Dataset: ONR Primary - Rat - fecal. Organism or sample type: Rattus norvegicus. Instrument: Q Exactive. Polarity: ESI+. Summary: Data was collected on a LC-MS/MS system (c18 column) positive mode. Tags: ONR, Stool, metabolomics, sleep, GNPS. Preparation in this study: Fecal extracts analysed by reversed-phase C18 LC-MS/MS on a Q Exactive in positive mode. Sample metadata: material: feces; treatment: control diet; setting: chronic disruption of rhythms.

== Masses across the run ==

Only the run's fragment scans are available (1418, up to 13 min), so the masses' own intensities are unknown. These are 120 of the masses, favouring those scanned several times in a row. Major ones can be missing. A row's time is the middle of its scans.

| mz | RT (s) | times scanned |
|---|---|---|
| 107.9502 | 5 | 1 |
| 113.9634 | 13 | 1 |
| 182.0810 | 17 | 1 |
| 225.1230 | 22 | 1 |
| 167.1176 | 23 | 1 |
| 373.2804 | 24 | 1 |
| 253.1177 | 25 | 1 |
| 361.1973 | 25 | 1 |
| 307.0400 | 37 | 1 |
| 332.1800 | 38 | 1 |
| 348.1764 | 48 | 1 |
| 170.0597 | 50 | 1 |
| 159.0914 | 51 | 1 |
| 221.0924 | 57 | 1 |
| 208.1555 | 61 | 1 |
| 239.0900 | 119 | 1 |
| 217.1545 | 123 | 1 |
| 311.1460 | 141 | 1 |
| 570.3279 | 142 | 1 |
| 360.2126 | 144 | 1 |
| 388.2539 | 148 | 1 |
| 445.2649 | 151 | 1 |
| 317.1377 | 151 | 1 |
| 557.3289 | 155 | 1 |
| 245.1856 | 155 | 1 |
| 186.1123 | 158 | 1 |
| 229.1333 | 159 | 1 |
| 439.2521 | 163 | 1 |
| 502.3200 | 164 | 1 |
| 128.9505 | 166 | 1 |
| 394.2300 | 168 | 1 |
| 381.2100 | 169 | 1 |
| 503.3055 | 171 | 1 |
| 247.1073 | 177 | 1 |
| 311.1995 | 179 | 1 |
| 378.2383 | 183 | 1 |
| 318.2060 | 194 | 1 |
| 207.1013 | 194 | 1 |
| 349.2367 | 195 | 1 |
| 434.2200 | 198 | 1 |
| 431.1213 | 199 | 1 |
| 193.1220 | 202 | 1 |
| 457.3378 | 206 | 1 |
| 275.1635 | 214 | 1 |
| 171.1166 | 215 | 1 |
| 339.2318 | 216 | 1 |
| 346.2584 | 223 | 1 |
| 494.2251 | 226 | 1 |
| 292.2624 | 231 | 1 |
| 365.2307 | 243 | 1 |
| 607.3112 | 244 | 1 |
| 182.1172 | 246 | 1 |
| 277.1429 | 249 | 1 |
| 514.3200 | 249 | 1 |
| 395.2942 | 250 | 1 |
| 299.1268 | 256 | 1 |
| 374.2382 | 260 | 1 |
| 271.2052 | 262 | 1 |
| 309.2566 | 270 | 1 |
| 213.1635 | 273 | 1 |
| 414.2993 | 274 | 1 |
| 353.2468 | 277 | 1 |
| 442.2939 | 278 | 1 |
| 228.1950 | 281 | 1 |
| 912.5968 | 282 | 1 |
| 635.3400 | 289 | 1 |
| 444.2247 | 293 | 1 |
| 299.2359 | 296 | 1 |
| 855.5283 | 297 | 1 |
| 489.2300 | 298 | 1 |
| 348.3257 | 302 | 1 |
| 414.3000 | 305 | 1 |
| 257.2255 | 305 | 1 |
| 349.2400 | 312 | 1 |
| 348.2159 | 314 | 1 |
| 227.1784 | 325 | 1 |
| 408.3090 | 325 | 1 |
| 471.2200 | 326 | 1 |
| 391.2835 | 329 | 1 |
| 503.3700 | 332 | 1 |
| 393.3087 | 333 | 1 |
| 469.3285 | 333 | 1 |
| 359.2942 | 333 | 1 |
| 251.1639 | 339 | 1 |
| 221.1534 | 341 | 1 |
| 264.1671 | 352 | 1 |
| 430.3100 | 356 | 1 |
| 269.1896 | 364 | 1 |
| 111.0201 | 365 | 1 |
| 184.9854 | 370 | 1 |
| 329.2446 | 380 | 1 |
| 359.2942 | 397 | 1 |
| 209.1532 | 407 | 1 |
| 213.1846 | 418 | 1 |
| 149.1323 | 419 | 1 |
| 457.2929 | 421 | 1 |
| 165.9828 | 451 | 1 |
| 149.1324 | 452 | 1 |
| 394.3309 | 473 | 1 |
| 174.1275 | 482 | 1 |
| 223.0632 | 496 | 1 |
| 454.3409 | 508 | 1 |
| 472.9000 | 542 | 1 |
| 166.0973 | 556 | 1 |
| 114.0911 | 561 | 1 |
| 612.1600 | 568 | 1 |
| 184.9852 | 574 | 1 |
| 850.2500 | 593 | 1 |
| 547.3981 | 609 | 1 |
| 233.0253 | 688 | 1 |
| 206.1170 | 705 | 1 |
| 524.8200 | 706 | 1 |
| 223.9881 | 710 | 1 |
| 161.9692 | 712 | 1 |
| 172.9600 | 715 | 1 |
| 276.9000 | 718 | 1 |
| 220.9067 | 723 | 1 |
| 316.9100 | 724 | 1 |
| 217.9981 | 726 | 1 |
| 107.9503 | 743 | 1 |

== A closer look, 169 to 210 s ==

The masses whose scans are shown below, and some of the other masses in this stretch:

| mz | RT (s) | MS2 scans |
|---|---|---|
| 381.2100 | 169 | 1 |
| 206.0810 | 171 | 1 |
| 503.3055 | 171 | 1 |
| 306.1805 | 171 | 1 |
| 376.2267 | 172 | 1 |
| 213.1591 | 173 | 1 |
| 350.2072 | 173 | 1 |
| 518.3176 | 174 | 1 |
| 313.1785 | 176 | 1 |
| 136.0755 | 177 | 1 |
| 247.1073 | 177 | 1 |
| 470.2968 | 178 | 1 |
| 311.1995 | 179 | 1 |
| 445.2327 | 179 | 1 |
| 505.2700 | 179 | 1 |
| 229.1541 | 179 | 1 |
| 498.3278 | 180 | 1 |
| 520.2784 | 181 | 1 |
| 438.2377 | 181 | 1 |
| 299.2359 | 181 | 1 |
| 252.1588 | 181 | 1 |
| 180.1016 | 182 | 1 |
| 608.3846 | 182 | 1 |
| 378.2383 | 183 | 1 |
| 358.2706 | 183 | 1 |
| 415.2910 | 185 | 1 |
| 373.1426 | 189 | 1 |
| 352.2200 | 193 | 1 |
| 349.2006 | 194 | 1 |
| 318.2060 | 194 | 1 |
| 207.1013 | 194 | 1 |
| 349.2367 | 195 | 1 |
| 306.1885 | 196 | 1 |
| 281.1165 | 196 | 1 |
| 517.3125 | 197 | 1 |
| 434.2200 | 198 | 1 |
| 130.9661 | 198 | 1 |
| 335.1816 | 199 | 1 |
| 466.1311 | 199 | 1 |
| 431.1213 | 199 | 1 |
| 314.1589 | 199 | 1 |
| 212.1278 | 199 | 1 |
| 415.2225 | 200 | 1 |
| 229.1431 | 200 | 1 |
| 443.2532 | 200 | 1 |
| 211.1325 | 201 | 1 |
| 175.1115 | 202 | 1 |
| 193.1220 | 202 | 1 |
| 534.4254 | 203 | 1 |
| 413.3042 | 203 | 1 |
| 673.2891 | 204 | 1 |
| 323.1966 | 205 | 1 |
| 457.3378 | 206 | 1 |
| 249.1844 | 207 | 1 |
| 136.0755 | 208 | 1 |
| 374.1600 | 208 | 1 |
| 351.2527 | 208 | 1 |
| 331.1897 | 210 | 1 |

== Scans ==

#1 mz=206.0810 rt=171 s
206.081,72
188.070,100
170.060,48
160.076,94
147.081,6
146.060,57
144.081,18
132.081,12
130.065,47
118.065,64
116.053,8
Level 2: Indolelactic acid | C11H11NO3 | [M+H]+ | O=C(O)C(O)Cc1c[nH]c2ccccc12. Compound class: Organoheterocyclic compounds / Indoles and derivatives.
Peak assignments: m/z 206.081 precursor; m/z 188.070 C11H10NO2+ (loss of H2O); m/z 170.060 C11H8NO+ (loss of 2 H2O); m/z 160.076 C10H10NO+ (loss of CH2O2); m/z 146.060 C9H8NO+ (loss of C2H4O2); m/z 144.081 C10H10N+ (loss of CH2O3); m/z 132.081 C9H10N+ (*Cc1c[nH]c2ccccc12); m/z 130.065 C9H8N+ indolylmethyl (quinolinium); m/z 118.065 C8H8N+ (*c1c[nH]c2ccccc12)

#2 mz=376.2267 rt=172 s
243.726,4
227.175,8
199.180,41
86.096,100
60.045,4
[M+H]+ of C17H33N3O4S; a weak lead is Leu-Ile-Met, CCC(C)C(NC(=O)C(N)CC(C)C)C(=O)NC(CCSC)C(=O)O or something close to it.
Peak assignments: m/z 227.175 C12H23N2O2+ (loss of C5H11NO2S); m/z 199.180 C11H23N2O+ (loss of C6H11NO3S); m/z 86.096 C5H12N+; m/z 60.045 C2H6NO+

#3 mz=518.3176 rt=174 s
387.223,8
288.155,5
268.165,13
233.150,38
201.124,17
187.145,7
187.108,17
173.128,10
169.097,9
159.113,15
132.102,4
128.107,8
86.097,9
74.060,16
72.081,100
C23H44N5O8+; most likely C23H43N5O8 as [M+H]+. No structure assigned. Likely class: Carboxylic acids and derivatives.
Peak assignments: m/z 387.223 C17H31N4O6+ (loss of C6H13NO2); m/z 288.155 C12H22N3O5+; m/z 268.165 C13H22N3O3+; m/z 233.150 C10H21N2O4+; m/z 201.124 C9H17N2O3+; m/z 187.145 C9H19N2O2+; m/z 187.108 C8H15N2O3+; m/z 173.128 C8H17N2O2+; m/z 169.097 C8H13N2O2+; m/z 159.113 C7H15N2O2+; m/z 132.102 C6H14NO2+; m/z 128.107 C7H14NO+; m/z 86.097 C5H12N+; m/z 74.060 C3H8NO+; m/z 72.081 C4H10N+

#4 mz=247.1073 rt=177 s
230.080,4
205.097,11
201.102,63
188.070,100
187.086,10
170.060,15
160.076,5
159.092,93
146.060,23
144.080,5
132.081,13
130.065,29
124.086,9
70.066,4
C13H14N2O3, seen as [M+H]+. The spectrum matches N-Acetyltryptophan, CC(=O)NC(Cc1c[nH]c2ccccc12)C(=O)O (MSI level 2). Stereochemistry is not determined. (Organic acids and derivatives > Carboxylic acids and derivatives).
Peak assignments: m/z 230.080 C13H12NO3+ (loss of NH3); m/z 205.097 C11H13N2O2+ (loss of C2H2O); m/z 201.102 C12H13N2O+ (loss of CH2O2); m/z 188.070 C11H10NO2+ (*C(Cc1c[nH]c2ccccc12)C(=O)O); m/z 187.086 C11H11N2O+ (loss of C2H4O2); m/z 170.060 C11H8NO+ (loss of C2H7NO2); m/z 160.076 C10H10NO+ (loss of C3H5NO2); m/z 159.092 C10H11N2+ tryptophan immonium; m/z 146.060 C9H8NO+ (loss of C4H7NO2); m/z 144.080 C10H10N+ (loss of C3H5NO3); m/z 132.081 C9H10N+ (*Cc1c[nH]c2ccccc12); m/z 130.065 C9H8N+ indolylmethyl (quinolinium)

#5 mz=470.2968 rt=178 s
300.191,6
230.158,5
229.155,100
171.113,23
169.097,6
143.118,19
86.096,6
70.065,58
C22H40N5O6+; most likely C22H39N5O6 as [M+H]+. No structure assigned. Likely class: Polypeptides.
Peak assignments: m/z 300.191 C14H26N3O4+ (loss of C8H14N2O2); m/z 229.155 C11H21N2O3+; m/z 171.113 C8H15N2O2+; m/z 169.097 C8H13N2O2+; m/z 143.118 C7H15N2O+; m/z 86.096 C5H12N+; m/z 70.065 C4H8N+

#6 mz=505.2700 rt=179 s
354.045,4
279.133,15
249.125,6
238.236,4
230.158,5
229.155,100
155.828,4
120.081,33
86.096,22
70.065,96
Small ions: 120.081 C8H10N+, 86.096 C5H12N+, 70.065 C4H8N+. Often a marker: 120.081 (phenylalanine immonium), 86.096 (leucine or isoleucine immonium), 70.065 (proline immonium); isomers are possible. Formula candidates: C25H42N2NaO5S+ 0.17. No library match.

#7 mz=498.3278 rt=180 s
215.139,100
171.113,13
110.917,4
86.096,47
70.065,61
Composition C24H44N5O6+; not identified further.
Peak assignments: m/z 215.139 C10H19N2O3+; m/z 171.113 C8H15N2O2+; m/z 86.096 C5H12N+; m/z 70.065 C4H8N+

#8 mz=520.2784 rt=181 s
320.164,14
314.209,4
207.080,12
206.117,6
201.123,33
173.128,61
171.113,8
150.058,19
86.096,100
C22H42N5O7S+; most likely C22H41N5O7S as [M+H]+. No structure assigned. Likely class: Polypeptides.
Peak assignments: m/z 320.164 C13H26N3O4S+; m/z 206.117 C12H16NO2+; m/z 201.123 C9H17N2O3+; m/z 173.128 C8H17N2O2+; m/z 171.113 C8H15N2O2+; m/z 150.058 C5H12NO2S+; m/z 86.096 C5H12N+

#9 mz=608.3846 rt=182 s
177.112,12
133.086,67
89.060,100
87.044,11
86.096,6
Composition C26H58NO14+; not identified further. Likely class: Organooxygen compounds.
Peak assignments: m/z 177.112 C8H17O4+; m/z 133.086 C6H13O3+; m/z 89.060 C4H9O2+; m/z 87.044 C4H7O2+

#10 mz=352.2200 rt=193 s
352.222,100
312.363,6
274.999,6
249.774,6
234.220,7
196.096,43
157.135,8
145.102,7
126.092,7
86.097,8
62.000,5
Small ions: 145.102 C11H13+, 126.092 C7H12NO+, 86.097 C5H12N+. Often a marker: 86.097 (leucine or isoleucine immonium); isomers are possible. No formula scored well. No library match.

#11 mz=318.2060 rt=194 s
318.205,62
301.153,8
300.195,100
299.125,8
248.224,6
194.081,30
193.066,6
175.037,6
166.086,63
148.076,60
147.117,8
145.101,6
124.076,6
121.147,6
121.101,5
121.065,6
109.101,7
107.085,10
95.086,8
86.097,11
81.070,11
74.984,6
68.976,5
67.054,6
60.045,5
Composition C19H28NO3+; not identified further.
Peak assignments: m/z 318.205 precursor; m/z 300.195 C19H26NO2+ (loss of H2O); m/z 194.081 C10H12NO3+ (loss of C9H16); m/z 166.086 C9H12NO2+ (loss of C10H16O); m/z 148.076 C9H10NO+ (loss of C10H18O2); m/z 147.117 C11H15+ (loss of C8H13NO3); m/z 145.101 C11H13+ (loss of C8H15NO3); m/z 124.076 C7H10NO+ (loss of C12H18O2); m/z 121.101 C9H13+ (loss of C10H15NO3); m/z 121.065 C8H9O+ (loss of C11H19NO2); m/z 109.101 C8H13+; m/z 107.085 C8H11+; m/z 95.086 C7H11+; m/z 86.097 C5H12N+; m/z 81.070 C6H9+; m/z 67.054 C5H7+; m/z 60.045 C2H6NO+

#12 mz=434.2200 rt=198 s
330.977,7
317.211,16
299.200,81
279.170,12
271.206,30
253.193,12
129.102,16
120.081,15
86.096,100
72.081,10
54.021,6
Small ions: 120.081 C8H10N+, 86.096 C5H12N+, 72.081 C4H10N+. Often a marker: 86.096 (leucine or isoleucine immonium); isomers are possible. Formula candidates: C27H29N3NaO+ 0.10. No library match.

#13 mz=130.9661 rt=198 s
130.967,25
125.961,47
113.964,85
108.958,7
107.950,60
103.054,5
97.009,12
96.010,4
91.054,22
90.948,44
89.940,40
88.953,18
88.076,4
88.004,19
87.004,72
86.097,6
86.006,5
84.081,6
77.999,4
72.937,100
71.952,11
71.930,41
Reads as iron adduct ion (FeC2H5NO2+).

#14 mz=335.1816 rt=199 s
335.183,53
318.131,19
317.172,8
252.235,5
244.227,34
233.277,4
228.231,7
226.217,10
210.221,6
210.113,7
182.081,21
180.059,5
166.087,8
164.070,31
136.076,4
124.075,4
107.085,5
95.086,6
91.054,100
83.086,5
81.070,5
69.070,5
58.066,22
Composition C17H28NaO5+; not identified further. A better scan would help confirm this.

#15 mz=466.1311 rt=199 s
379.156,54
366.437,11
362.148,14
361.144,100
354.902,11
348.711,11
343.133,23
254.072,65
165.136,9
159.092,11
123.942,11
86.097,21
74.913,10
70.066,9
Small ions: 159.092 C10H11N2+, 86.097 C5H12N+, 70.066 C4H8N+. Often a marker: 86.097 (leucine or isoleucine immonium); isomers are possible. No formula scored well. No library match.

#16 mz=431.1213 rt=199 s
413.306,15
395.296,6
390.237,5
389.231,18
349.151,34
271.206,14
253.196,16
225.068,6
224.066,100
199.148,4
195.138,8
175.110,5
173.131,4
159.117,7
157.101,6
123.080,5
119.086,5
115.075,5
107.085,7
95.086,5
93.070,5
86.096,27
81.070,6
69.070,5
Small ions: 159.117 C12H15+, 157.101 C12H13+, 119.086 C9H11+, 115.075 C6H11O2+, 107.085 C8H11+, 95.086 C7H11+, 86.096 C5H12N+, 81.070 C6H9+, 69.070 C5H9+. Often a marker: 86.096 (leucine or isoleucine immonium); isomers are possible. No formula scored well. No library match.

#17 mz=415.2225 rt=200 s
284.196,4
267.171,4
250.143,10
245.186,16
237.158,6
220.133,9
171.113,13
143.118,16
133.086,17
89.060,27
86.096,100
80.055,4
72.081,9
C23H31N2O5+; most likely C23H30N2O5 as [M+H]+. No structure assigned. Likely class: Phenols. A better scan would help confirm this.
Structure candidates for C23H30N2O5 [M+H]+, most likely first: COc1cc(CCC(=O)NCCCCNC(=O)CCc2ccc(O)cc2)ccc1O (in silico) 0.17; other 0.83
Peak assignments: m/z 267.171 C14H23N2O3+ (loss of C9H8O2); m/z 250.143 C14H20NO3+ (loss of C9H11NO2); m/z 245.186 C12H25N2O3+ (loss of C11H6O2); m/z 220.133 C13H18NO2+ (loss of C10H13NO3); m/z 171.113 C8H15N2O2+; m/z 143.118 C7H15N2O+; m/z 86.096 C5H12N+; m/z 72.081 C4H10N+

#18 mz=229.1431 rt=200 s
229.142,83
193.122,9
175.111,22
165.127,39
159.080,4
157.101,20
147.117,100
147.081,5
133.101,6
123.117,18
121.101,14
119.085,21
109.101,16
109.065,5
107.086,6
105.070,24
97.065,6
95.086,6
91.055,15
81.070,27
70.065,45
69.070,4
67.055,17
Precursor loses 3 H2O to 175.111, CH2O2 + H2O to 165.127. Small ions: 165.127 C11H17O+, 123.117 C9H15+, 121.101 C9H13+, 109.101 C8H13+, 109.065 C7H9O+, 107.086 C8H11+, 97.065 C6H9O+, 95.086 C7H11+, 81.070 C6H9+, 70.065 C4H8N+, 67.055 C5H7+. Often a marker: 70.065 (proline immonium); isomers are possible. No formula scored well. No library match.

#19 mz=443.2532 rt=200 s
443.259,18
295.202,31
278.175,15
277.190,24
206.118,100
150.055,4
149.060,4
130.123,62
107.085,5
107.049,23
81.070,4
C25H35N2O5+; most likely C25H34N2O5 as [M+H]+. No structure assigned.
Structure candidates for C25H34N2O5 [M+H]+, most likely first: O=C(CCc1ccc(O)cc1)NCCCN(CCCCO)C(=O)CCc1ccc(O)cc1 (in silico) 0.18; other 0.82
Peak assignments: m/z 443.259 precursor; m/z 295.202 C16H27N2O3+ (loss of C9H8O2); m/z 278.175 C16H24NO3+ (loss of C9H11NO2); m/z 277.190 C16H25N2O2+ (loss of C9H10O3); m/z 206.118 C12H16NO2+; m/z 150.055 C8H8NO2+; m/z 149.060 C9H9O2+; m/z 130.123 C7H16NO+; m/z 107.085 C8H11+; m/z 107.049 C7H7O+; m/z 81.070 C6H9+

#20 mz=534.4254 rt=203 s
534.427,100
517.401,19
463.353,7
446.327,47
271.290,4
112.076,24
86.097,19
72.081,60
Composition C31H56N3O4+; not identified further. Likely class: Steroids and steroid derivatives.
Peak assignments: m/z 534.427 precursor; m/z 517.401 C31H53N2O4+ (loss of NH3); m/z 463.353 C27H47N2O4+ (loss of C4H9N); m/z 446.327 C27H44NO4+ (loss of C4H12N2); m/z 112.076 C6H10NO+; m/z 86.097 C5H12N+; m/z 72.081 C4H10N+

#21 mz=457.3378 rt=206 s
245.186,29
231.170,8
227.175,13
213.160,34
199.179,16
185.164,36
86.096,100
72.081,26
Composition C23H45N4O5+; not identified further.
Peak assignments: m/z 245.186 C12H25N2O3+; m/z 231.170 C11H23N2O3+; m/z 227.175 C12H23N2O2+; m/z 213.160 C11H21N2O2+; m/z 199.179 C11H23N2O+; m/z 185.164 C10H21N2O+; m/z 86.096 C5H12N+; m/z 72.081 C4H10N+

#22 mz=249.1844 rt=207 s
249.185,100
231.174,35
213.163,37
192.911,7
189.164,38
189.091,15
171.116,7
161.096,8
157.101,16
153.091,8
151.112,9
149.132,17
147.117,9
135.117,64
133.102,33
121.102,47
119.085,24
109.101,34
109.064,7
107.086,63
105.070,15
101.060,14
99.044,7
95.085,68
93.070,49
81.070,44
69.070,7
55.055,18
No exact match. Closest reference: 7-methylidene-10-oxo-4-propan-2-ylundec-5-enoic acid, C=C(C=CC(CCC(=O)O)C(C)C)CCC(C)=O ([M+H-H2O]+ 235.1693), shifted by +14.0157 (+CH2). That gives C16H25O2+. Most simply one more CH2 (methylated form or homolog), position undetermined. The formula is firmer than the structure.
Peak assignments: m/z 249.185 precursor; m/z 231.174 C16H23O+ (loss of H2O); m/z 213.163 C16H21+ (loss of 2 H2O); m/z 189.164 C14H21+ (loss of C2H4O2); m/z 171.116 C13H15+; m/z 161.096 C11H13O+ (loss of C5H12O); m/z 151.112 C10H15O+ (loss of C6H10O); m/z 149.132 C11H17+ (loss of C5H8O2); m/z 147.117 C11H15+ (loss of C5H10O2); m/z 135.117 C10H15+ (loss of C6H10O2); m/z 133.102 C10H13+ (loss of C6H12O2); m/z 121.102 C9H13+ (loss of C7H12O2); m/z 119.085 C9H11+ (loss of C7H14O2); m/z 109.101 C8H13+ (loss of C8H12O2); m/z 109.064 C7H9O+ (loss of C9H16O); m/z 107.086 C8H11+ (loss of C8H14O2); m/z 105.070 C8H9+ (loss of C8H16O2); m/z 101.060 C5H9O2+ (loss of C11H16); m/z 99.044 C5H7O2+ (loss of C11H18); m/z 95.085 C7H11+ (loss of C9H14O2); m/z 93.070 C7H9+ (loss of C9H16O2); m/z 81.070 C6H9+ (loss of C10H16O2); m/z 69.070 C5H9+ (loss of C11H16O2); m/z 55.055 C4H7+ (loss of C12H18O2)

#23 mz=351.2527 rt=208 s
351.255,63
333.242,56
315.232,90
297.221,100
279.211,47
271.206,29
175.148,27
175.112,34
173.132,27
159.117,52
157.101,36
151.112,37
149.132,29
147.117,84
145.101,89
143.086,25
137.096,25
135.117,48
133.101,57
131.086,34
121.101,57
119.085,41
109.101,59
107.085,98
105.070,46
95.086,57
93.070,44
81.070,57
Level 3: related to the [M+H]+ ion of Alfaxalone, CC(=O)C1CCC2C3CCC4CC(O)CCC4(C)C3C(=O)CC12C, with +H2O (+18.0106 Da). That gives C21H35O4+. The formula is firmer than the structure.
Peak assignments: m/z 351.255 precursor; m/z 333.242 C21H33O3+ (loss of H2O); m/z 315.232 C21H31O2+ (loss of 2 H2O); m/z 297.221 C21H29O+ (loss of 3 H2O); m/z 279.211 C21H27+; m/z 175.112 C12H15O+ (loss of C9H20O3); m/z 173.132 C13H17+ (loss of C8H18O4); m/z 159.117 C12H15+ (loss of C9H20O4); m/z 157.101 C12H13+; m/z 151.112 C10H15O+; m/z 149.132 C11H17+; m/z 147.117 C11H15+; m/z 145.101 C11H13+; m/z 143.086 C11H11+; m/z 137.096 C9H13O+; m/z 135.117 C10H15+; m/z 133.101 C10H13+; m/z 131.086 C10H11+; m/z 121.101 C9H13+; m/z 119.085 C9H11+; m/z 109.101 C8H13+; m/z 107.085 C8H11+; m/z 105.070 C8H9+; m/z 95.086 C7H11+; m/z 93.070 C7H9+; m/z 81.070 C6H9+

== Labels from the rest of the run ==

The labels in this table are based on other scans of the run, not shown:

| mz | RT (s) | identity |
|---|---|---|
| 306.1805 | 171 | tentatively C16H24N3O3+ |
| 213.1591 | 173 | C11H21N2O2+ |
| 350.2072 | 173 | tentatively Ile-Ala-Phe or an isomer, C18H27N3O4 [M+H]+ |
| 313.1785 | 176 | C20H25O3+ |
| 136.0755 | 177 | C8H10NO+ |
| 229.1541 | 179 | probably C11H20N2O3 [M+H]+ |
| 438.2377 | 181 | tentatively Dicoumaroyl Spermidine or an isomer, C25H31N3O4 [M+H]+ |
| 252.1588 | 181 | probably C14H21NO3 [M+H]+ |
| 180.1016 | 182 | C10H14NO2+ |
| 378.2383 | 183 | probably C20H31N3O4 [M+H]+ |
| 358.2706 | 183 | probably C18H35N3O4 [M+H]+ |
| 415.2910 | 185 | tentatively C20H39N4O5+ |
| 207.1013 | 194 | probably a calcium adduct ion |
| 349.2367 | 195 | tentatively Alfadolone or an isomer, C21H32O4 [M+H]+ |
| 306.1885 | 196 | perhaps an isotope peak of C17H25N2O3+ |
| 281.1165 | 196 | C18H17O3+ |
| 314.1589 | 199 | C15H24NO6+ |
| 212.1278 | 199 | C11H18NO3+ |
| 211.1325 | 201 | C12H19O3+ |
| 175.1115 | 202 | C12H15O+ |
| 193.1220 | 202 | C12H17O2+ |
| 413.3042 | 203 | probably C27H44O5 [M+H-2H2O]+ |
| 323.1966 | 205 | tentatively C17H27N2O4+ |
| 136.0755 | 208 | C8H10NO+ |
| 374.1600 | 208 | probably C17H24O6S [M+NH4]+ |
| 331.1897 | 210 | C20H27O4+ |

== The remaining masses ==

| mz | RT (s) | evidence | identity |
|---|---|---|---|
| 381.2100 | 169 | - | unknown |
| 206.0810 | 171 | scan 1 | putatively Indolelactic acid, C11H11NO3 [M+H]+ |
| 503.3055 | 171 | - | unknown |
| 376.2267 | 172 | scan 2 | tentatively Leu-Ile-Met or an isomer, C17H33N3O4S [M+H]+ |
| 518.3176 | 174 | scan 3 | probably C23H43N5O8 [M+H]+ |
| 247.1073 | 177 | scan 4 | putatively N-Acetyltryptophan, C13H14N2O3 [M+H]+ |
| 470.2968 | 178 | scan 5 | probably C22H39N5O6 [M+H]+ |
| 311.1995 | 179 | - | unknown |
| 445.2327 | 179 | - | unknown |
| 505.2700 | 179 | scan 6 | unknown |
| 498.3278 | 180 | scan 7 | C24H44N5O6+ |
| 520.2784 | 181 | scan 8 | probably C22H41N5O7S [M+H]+ |
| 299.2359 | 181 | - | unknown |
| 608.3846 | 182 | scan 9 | C26H58NO14+ |
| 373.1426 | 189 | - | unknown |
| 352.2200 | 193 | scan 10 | unknown |
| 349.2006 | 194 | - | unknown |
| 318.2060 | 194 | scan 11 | C19H28NO3+ |
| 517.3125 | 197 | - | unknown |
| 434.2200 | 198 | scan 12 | unknown |
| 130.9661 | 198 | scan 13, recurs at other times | probably an iron adduct ion (perhaps background, or a peak's tail) |
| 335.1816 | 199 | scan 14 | probably C17H28NaO5+ |
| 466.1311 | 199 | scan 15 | unknown |
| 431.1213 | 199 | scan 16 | unknown |
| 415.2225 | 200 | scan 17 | probably C23H30N2O5 [M+H]+ |
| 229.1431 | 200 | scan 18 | unknown |
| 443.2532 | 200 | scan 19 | probably C25H34N2O5 [M+H]+ |
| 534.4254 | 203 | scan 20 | C31H56N3O4+ |
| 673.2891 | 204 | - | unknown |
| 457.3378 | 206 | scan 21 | C23H45N4O5+ |
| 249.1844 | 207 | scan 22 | C16H25O2+ |
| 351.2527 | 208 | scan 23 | C21H35O4+ |